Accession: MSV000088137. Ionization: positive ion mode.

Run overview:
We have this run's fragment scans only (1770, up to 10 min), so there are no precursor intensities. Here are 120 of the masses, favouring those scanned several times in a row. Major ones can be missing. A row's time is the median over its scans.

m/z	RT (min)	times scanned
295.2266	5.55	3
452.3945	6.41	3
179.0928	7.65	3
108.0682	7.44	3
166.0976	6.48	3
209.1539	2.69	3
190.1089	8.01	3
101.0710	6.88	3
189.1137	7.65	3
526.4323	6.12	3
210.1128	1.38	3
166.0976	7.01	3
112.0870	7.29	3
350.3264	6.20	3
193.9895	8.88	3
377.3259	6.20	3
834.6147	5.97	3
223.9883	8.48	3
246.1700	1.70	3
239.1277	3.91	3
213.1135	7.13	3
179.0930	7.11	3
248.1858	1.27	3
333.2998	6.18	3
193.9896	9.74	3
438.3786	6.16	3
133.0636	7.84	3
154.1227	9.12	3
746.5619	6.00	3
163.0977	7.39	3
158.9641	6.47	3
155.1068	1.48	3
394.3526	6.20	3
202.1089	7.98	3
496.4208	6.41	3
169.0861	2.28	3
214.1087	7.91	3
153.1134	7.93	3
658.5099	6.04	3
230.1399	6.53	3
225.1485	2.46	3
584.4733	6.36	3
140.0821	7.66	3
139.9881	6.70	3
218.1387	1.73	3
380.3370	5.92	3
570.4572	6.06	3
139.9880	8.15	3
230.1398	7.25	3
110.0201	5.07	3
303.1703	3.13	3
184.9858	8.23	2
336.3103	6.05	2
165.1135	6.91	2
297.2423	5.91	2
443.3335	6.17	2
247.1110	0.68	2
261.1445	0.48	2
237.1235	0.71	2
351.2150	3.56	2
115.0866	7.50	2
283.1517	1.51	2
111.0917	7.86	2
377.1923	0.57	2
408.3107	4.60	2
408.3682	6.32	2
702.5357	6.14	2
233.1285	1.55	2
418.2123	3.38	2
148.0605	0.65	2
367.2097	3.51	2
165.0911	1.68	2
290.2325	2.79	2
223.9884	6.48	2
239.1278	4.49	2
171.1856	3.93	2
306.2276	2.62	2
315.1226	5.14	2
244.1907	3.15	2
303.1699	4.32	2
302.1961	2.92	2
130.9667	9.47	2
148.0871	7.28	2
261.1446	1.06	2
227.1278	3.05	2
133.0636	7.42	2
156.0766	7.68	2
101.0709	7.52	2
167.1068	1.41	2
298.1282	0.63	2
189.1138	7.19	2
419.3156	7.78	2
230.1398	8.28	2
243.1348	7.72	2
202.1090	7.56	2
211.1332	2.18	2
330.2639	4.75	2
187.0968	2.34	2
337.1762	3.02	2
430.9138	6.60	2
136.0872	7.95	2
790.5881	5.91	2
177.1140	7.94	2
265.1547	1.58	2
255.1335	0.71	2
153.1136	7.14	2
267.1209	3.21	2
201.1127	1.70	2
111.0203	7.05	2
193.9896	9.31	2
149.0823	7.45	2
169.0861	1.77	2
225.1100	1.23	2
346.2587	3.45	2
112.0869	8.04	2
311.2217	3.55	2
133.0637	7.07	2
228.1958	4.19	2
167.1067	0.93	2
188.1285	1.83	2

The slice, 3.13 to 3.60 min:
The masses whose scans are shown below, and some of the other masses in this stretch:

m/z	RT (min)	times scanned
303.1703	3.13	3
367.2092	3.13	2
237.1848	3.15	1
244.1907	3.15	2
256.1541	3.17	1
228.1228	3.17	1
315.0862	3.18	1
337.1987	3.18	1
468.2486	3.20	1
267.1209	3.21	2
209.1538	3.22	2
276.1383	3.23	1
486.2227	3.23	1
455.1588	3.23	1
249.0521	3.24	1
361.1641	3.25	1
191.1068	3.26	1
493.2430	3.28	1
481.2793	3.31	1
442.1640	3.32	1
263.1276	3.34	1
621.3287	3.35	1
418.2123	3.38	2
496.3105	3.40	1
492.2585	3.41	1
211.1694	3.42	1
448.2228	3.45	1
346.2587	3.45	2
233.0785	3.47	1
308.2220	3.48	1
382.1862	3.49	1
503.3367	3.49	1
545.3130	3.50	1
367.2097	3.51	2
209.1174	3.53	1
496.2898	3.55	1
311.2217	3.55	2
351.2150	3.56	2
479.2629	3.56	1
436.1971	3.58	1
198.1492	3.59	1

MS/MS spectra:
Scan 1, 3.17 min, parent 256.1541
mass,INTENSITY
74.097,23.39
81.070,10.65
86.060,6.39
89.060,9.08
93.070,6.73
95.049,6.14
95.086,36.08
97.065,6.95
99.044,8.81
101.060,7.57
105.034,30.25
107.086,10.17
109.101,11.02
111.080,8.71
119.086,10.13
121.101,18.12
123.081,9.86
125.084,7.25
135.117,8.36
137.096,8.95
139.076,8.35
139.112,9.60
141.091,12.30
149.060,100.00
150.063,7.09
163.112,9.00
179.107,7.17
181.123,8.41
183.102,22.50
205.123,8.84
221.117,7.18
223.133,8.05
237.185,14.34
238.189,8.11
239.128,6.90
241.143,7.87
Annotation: The ion is C13H22NO4+.
Peak formulas, by exact mass: 239.128 C13H19O4+ (loss of NH3); 221.117 C13H17O3+ (loss of H2O + NH3); 183.102 C10H15O3+ (loss of C3H7NO); 181.123 C11H17O2+ (loss of C2H5NO2); 179.107 C11H15O2+ (loss of C2H7NO2); 163.112 C11H15O+ (loss of C2H7NO3); 141.091 C8H13O2+; 139.112 C9H15O+; 139.076 C8H11O2+; 137.096 C9H13O+; 135.117 C10H15+; 123.081 C8H11O+; 121.101 C9H13+; 119.086 C9H11+; 111.080 C7H11O+; 109.101 C8H13+; 107.086 C8H11+; 105.034 C7H5O+; 101.060 C5H9O2+; 99.044 C5H7O2+; 97.065 C6H9O+; 95.086 C7H11+; 95.049 C6H7O+; 93.070 C7H9+; 89.060 C4H9O2+; 81.070 C6H9+

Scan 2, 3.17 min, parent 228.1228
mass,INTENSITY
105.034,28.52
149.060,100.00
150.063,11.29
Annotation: Likely 2-(2-Hydroxyethoxy)ethyl benzoate, O=C(OCCOCCO)c1ccccc1 (C11H14O4, [M+NH4]+). Class: Benzene and substituted derivatives.
Peak formulas, by exact mass: 149.060 C9H9O2+ (piece *CCOC(=O)c1ccccc1); 105.034 C7H5O+ benzoyl
Candidates for C11H14O4 [M+NH4]+, with the chance of each: 2-(2-Hydroxyethoxy)ethyl benzoate, O=C(OCCOCCO)c1ccccc1 82%; none of these 18%

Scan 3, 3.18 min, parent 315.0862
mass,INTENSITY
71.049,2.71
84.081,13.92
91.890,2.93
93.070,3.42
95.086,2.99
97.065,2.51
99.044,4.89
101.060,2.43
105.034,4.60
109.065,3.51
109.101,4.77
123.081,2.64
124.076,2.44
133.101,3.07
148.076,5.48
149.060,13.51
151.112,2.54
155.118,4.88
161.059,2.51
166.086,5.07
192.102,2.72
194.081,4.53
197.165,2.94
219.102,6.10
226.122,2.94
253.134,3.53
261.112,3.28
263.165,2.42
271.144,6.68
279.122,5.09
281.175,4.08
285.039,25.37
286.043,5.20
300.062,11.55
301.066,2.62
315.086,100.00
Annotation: Low-mass fragments fit 155.118 C8H15N2O+, 124.076 C7H10NO+, 109.101 C8H13+, 109.065 C7H9O+, 101.060 C5H9O2+, 99.044 C5H7O2+, 97.065 C6H9O+, 95.086 C7H11+, 93.070 C7H9+, 84.081 C5H10N+, 71.049 C4H7O+.

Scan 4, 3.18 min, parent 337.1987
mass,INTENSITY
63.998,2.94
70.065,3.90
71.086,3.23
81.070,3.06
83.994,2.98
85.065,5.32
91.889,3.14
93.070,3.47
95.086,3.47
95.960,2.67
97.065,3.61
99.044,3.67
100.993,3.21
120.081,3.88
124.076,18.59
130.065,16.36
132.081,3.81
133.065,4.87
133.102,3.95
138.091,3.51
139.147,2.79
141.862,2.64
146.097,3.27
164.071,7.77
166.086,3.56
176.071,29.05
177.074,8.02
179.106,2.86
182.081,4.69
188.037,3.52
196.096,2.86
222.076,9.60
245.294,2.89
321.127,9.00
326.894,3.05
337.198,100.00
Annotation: Low-mass fragments fit 146.097 C10H12N+, 138.091 C8H12NO+, 133.102 C10H13+, 132.081 C9H10N+, 130.065 C9H8N+, 124.076 C7H10NO+, 120.081 C8H10N+, 99.044 C5H7O2+, 97.065 C6H9O+, 95.086 C7H11+, 93.070 C7H9+, 85.065 C5H9O+, 81.070 C6H9+, 71.086 C5H11+, 70.065 C4H8N+.

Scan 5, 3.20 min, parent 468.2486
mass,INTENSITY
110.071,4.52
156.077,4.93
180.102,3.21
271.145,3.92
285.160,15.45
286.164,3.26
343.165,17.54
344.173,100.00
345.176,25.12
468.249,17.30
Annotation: Best ion formula, uncertain: C26H34N3O5+. This scan alone may not settle the call.
Peak formulas, by exact mass: 468.249 C26H34N3O5+ precursor; 344.173 C19H24N2O4+•; 343.165 C19H23N2O4+; 285.160 C17H21N2O2+; 156.077 C6H10N3O2+; 110.071 C5H8N3+

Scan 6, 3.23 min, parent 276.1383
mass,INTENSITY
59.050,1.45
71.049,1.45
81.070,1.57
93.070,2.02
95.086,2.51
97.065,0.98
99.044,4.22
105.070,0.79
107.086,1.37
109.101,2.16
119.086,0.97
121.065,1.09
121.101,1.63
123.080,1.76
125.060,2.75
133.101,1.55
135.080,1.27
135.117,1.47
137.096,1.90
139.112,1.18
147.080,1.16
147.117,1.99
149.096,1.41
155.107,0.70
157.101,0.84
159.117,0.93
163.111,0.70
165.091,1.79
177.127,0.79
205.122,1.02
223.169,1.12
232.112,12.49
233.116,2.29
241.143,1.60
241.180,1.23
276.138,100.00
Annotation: Best ion formula, uncertain: C19H18NO+. This scan alone may not settle the call.
Peak formulas, by exact mass: 276.138 C19H18NO+ precursor; 232.112 C17H14N+ (loss of C2H4O); 157.101 C12H13+; 149.096 C10H13O+; 147.080 C10H11O+; 137.096 C9H13O+; 135.080 C9H11O+; 133.101 C10H13+; 123.080 C8H11O+; 121.101 C9H13+; 121.065 C8H9O+; 119.086 C9H11+; 107.086 C8H11+; 105.070 C8H9+; 97.065 C6H9O+; 95.086 C7H11+; 93.070 C7H9+; 81.070 C6H9+; 71.049 C4H7O+; 59.050 C3H7O+

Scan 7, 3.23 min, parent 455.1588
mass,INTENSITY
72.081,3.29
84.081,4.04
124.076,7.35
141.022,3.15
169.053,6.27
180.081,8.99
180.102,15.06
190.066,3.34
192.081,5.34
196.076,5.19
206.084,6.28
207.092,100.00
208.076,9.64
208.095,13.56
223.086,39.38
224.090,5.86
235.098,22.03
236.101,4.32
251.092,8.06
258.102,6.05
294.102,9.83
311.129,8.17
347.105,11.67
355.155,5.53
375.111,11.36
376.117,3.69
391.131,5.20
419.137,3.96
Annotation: Likely formula C22H23ClN6O3 ([M+H]+, ion C22H24ClN6O3+).
Peak formulas, by exact mass: 375.111 C20H16ClN6+; 355.155 C22H19N4O+; 347.105 C20H16ClN4+; 311.129 C20H15N4+; 258.102 C17H12N3+; 251.092 C14H11N4O+; 235.098 C14H11N4+; 223.086 C14H11N2O+; 208.076 C14H10NO+; 207.092 C14H11N2+; 196.076 C13H10NO+; 192.081 C14H10N+; 180.081 C13H10N+; 169.053 C8H10ClN2+; 124.076 C7H10NO+; 84.081 C5H10N+

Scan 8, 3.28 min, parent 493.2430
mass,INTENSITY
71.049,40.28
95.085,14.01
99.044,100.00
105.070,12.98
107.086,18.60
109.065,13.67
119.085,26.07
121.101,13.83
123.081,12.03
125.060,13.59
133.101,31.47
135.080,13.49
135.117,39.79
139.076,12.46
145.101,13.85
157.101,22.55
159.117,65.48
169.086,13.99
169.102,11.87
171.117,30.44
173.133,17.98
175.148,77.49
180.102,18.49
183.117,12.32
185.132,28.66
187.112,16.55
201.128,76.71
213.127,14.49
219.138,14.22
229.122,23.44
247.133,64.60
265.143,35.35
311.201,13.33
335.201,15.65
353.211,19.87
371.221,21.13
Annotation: Best ion formula, uncertain: C26H37O9+.
Peak formulas, by exact mass: 371.221 C23H31O4+; 353.211 C23H29O3+; 335.201 C23H27O2+; 311.201 C21H27O2+; 265.143 C15H21O4+; 247.133 C15H19O3+; 229.122 C15H17O2+; 219.138 C14H19O2+; 213.127 C15H17O+; 201.128 C14H17O+; 187.112 C13H15O+; 185.132 C14H17+; 183.117 C14H15+; 175.148 C13H19+; 173.133 C13H17+; 171.117 C13H15+; 169.102 C13H13+; 169.086 C9H13O3+; 159.117 C12H15+; 157.101 C12H13+; 145.101 C11H13+; 139.076 C8H11O2+; 135.117 C10H15+; 135.080 C9H11O+; 133.101 C10H13+; 125.060 C7H9O2+; 123.081 C8H11O+; 121.101 C9H13+; 119.085 C9H11+; 109.065 C7H9O+; 107.086 C8H11+; 105.070 C8H9+; 99.044 C5H7O2+; 95.085 C7H11+; 71.049 C4H7O+

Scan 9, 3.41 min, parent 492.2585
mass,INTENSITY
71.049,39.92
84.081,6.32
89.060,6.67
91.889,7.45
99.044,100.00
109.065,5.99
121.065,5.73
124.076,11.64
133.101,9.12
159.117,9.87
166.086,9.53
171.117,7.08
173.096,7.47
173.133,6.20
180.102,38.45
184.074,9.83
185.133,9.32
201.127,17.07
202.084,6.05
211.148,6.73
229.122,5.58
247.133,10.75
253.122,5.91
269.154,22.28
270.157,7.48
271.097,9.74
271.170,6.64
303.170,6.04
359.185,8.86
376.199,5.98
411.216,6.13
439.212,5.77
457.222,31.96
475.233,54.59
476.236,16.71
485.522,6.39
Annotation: The ion is C26H38NO8+.
Peak formulas, by exact mass: 475.233 C26H35O8+ (loss of NH3); 457.222 C26H33O7+ (loss of H2O + NH3); 439.212 C26H31O6+ (loss of 2 H2O + NH3); 411.216 C25H31O5+; 359.185 C21H27O5+; 271.170 C18H23O2+; 271.097 C16H15O4+; 269.154 C18H21O2+; 253.122 C17H17O2+; 247.133 C15H19O3+; 229.122 C15H17O2+; 211.148 C16H19+; 201.127 C14H17O+; 185.133 C14H17+; 180.102 C10H14NO2+; 173.133 C13H17+; 173.096 C12H13O+; 171.117 C13H15+; 166.086 C9H12NO2+; 159.117 C12H15+; 133.101 C10H13+; 121.065 C8H9O+; 109.065 C7H9O+; 99.044 C5H7O2+; 89.060 C4H9O2+; 71.049 C4H7O+

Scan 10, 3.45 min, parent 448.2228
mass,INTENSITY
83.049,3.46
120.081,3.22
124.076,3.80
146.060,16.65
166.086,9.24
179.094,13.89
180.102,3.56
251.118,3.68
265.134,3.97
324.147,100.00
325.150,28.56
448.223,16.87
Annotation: Formula candidates: C26H30N3O4+, score 0.42.

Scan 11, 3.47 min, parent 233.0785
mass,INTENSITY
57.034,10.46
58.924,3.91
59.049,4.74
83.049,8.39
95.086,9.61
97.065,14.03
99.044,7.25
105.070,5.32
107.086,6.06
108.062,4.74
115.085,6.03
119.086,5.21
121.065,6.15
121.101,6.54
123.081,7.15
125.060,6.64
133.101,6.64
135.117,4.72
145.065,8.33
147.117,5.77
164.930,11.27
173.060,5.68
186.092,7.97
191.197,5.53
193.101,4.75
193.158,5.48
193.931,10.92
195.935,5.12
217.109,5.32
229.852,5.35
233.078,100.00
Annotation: Best ion formula, uncertain: C11H14NaO4+.
Peak formulas, by exact mass: 233.078 C11H14NaO4+ precursor; 173.060 C11H9O2+; 145.065 C10H9O+; 125.060 C7H9O2+; 123.081 C8H11O+; 121.101 C9H13+; 121.065 C8H9O+; 119.086 C9H11+; 107.086 C8H11+; 105.070 C8H9+; 99.044 C5H7O2+; 97.065 C6H9O+; 95.086 C7H11+; 83.049 C5H7O+; 59.049 C3H7O+; 57.034 C3H5O+

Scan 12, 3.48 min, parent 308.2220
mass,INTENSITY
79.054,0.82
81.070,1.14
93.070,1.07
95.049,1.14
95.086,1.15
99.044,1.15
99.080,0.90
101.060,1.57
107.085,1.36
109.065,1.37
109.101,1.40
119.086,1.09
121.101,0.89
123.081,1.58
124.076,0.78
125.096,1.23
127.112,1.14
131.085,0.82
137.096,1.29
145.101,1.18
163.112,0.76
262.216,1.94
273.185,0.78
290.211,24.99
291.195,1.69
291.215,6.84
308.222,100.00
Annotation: The ion is C18H30NO3+.
Peak formulas, by exact mass: 308.222 C18H30NO3+ precursor; 291.195 C18H27O3+ (loss of NH3); 290.211 C18H28NO2+ (loss of H2O); 262.216 C17H28NO+ (loss of CH2O2); 145.101 C11H13+; 137.096 C9H13O+; 127.112 C8H15O+; 125.096 C8H13O+; 123.081 C8H11O+; 119.086 C9H11+; 109.101 C8H13+; 109.065 C7H9O+; 107.085 C8H11+; 101.060 C5H9O2+; 99.044 C5H7O2+; 95.086 C7H11+; 95.049 C6H7O+; 93.070 C7H9+; 81.070 C6H9+

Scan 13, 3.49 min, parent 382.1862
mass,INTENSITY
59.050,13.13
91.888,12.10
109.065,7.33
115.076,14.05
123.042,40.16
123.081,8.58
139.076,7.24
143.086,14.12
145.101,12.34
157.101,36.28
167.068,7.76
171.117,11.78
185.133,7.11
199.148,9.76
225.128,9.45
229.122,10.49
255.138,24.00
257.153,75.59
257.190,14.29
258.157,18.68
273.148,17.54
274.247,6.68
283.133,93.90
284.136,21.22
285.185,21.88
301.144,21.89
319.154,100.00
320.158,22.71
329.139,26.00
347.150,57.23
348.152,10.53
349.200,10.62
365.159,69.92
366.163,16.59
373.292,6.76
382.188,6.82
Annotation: Likely formula C19H24O7 ([M+NH4]+, ion C19H28NO7+).
Peak formulas, by exact mass: 382.188 C19H28NO7+ precursor; 365.159 C19H25O7+ (loss of NH3); 347.150 C19H23O6+ (loss of H2O + NH3); 329.139 C19H21O5+ (loss of 2 H2O + NH3); 319.154 C18H23O5+ (loss of CH5NO2); 301.144 C18H21O4+; 283.133 C18H19O3+; 273.148 C17H21O3+; 257.190 C18H25O+; 257.153 C17H21O2+; 255.138 C17H19O2+; 229.122 C15H17O2+; 225.128 C16H17O+; 199.148 C15H19+; 185.133 C14H17+; 171.117 C13H15+; 157.101 C12H13+; 145.101 C11H13+; 143.086 C11H11+; 139.076 C8H11O2+; 123.081 C8H11O+; 115.076 C6H11O2+; 109.065 C7H9O+; 59.050 C3H7O+

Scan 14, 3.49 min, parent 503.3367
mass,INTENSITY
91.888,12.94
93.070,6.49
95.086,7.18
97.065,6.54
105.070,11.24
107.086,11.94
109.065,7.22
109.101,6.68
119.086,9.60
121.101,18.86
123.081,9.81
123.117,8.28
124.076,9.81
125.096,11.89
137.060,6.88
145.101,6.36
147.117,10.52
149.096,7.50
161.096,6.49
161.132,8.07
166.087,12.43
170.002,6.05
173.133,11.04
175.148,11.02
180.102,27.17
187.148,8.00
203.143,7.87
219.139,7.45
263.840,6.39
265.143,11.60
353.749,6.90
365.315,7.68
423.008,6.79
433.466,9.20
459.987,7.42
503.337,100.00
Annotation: Low-mass fragments fit 173.133 C13H17+, 161.132 C12H17+, 149.096 C10H13O+, 147.117 C11H15+, 145.101 C11H13+, 125.096 C8H13O+, 124.076 C7H10NO+, 123.117 C9H15+, 123.081 C8H11O+, 121.101 C9H13+, 119.086 C9H11+, 109.101 C8H13+, 109.065 C7H9O+, 107.086 C8H11+, 105.070 C8H9+, 97.065 C6H9O+, 95.086 C7H11+, 93.070 C7H9+.

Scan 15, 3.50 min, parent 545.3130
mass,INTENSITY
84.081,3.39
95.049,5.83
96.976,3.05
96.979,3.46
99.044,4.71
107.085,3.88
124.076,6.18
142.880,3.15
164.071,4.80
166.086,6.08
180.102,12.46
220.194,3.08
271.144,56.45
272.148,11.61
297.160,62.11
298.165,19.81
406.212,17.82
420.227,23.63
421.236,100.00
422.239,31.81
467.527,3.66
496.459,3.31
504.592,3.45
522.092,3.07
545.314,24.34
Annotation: Low-mass fragments fit 124.076 C7H10NO+, 95.049 C6H7O+.

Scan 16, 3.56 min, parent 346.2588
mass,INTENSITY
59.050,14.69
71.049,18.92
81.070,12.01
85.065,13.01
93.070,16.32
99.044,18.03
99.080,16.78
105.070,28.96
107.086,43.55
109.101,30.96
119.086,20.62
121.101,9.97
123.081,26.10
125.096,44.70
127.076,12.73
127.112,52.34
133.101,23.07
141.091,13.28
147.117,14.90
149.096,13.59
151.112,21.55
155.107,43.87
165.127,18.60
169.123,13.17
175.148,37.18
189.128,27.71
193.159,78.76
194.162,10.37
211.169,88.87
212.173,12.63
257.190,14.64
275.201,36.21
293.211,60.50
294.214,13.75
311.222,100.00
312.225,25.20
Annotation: Likely formula C18H32O5 ([M+NH4]+, ion C18H36NO5+).
Peak formulas, by exact mass: 311.222 C18H31O4+ (loss of H2O + NH3); 293.211 C18H29O3+ (loss of 2 H2O + NH3); 275.201 C18H27O2+; 257.190 C18H25O+; 211.169 C13H23O2+; 189.128 C13H17O+; 175.148 C13H19+; 169.123 C10H17O2+; 165.127 C11H17O+; 155.107 C9H15O2+; 151.112 C10H15O+; 149.096 C10H13O+; 147.117 C11H15+; 141.091 C8H13O2+; 133.101 C10H13+; 127.112 C8H15O+; 127.076 C7H11O2+; 125.096 C8H13O+; 123.081 C8H11O+; 121.101 C9H13+; 119.086 C9H11+; 109.101 C8H13+; 107.086 C8H11+; 105.070 C8H9+; 99.080 C6H11O+; 99.044 C5H7O2+; 93.070 C7H9+; 85.065 C5H9O+; 81.070 C6H9+; 71.049 C4H7O+; 59.050 C3H7O+

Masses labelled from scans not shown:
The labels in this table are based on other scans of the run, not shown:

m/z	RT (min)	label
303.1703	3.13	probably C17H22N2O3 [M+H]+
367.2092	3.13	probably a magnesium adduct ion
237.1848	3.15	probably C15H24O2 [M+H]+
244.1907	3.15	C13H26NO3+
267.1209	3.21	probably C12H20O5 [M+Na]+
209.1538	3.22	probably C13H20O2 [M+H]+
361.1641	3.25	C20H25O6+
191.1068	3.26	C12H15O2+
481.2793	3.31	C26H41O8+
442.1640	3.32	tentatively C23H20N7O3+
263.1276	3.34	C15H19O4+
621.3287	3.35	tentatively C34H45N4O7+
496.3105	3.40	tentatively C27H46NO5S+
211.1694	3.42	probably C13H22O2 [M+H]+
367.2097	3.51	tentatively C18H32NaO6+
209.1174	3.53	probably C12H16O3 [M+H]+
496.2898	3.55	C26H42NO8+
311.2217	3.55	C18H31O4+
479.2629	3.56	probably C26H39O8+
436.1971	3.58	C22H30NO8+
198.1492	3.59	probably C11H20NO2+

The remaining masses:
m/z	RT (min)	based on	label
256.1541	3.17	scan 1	C13H22NO4+
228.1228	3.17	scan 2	likely 2-(2-Hydroxyethoxy)ethyl benzoate, C11H14O4 [M+NH4]+, usually a lab contaminant
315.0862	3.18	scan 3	no label
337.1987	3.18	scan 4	no label
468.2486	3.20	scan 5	tentatively C26H34N3O5+
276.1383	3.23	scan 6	tentatively C19H18NO+
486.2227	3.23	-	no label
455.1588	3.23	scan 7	probably C22H23ClN6O3 [M+H]+
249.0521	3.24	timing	probably [M+K]+ of the molecule that gives 228.1228 (likely 2-(2-Hydroxyethoxy)ethyl benzoate), usually a lab contaminant
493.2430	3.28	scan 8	tentatively C26H37O9+
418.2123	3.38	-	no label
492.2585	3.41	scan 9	C26H38NO8+
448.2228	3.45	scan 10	no label
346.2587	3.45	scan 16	probably C18H32O5 [M+NH4]+
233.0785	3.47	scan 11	tentatively C11H14NaO4+
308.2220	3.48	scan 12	C18H30NO3+
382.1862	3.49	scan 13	probably C19H24O7 [M+NH4]+
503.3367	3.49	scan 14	no label
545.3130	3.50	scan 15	no label
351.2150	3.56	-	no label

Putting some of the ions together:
- At 3.17 min, 2 masses probably come from one molecule, likely 2-(2-Hydroxyethoxy)ethyl benzoate (C11H14O4), usually a lab contaminant: 228.1228 [M+NH4]+ and 249.0521 [M+K]+.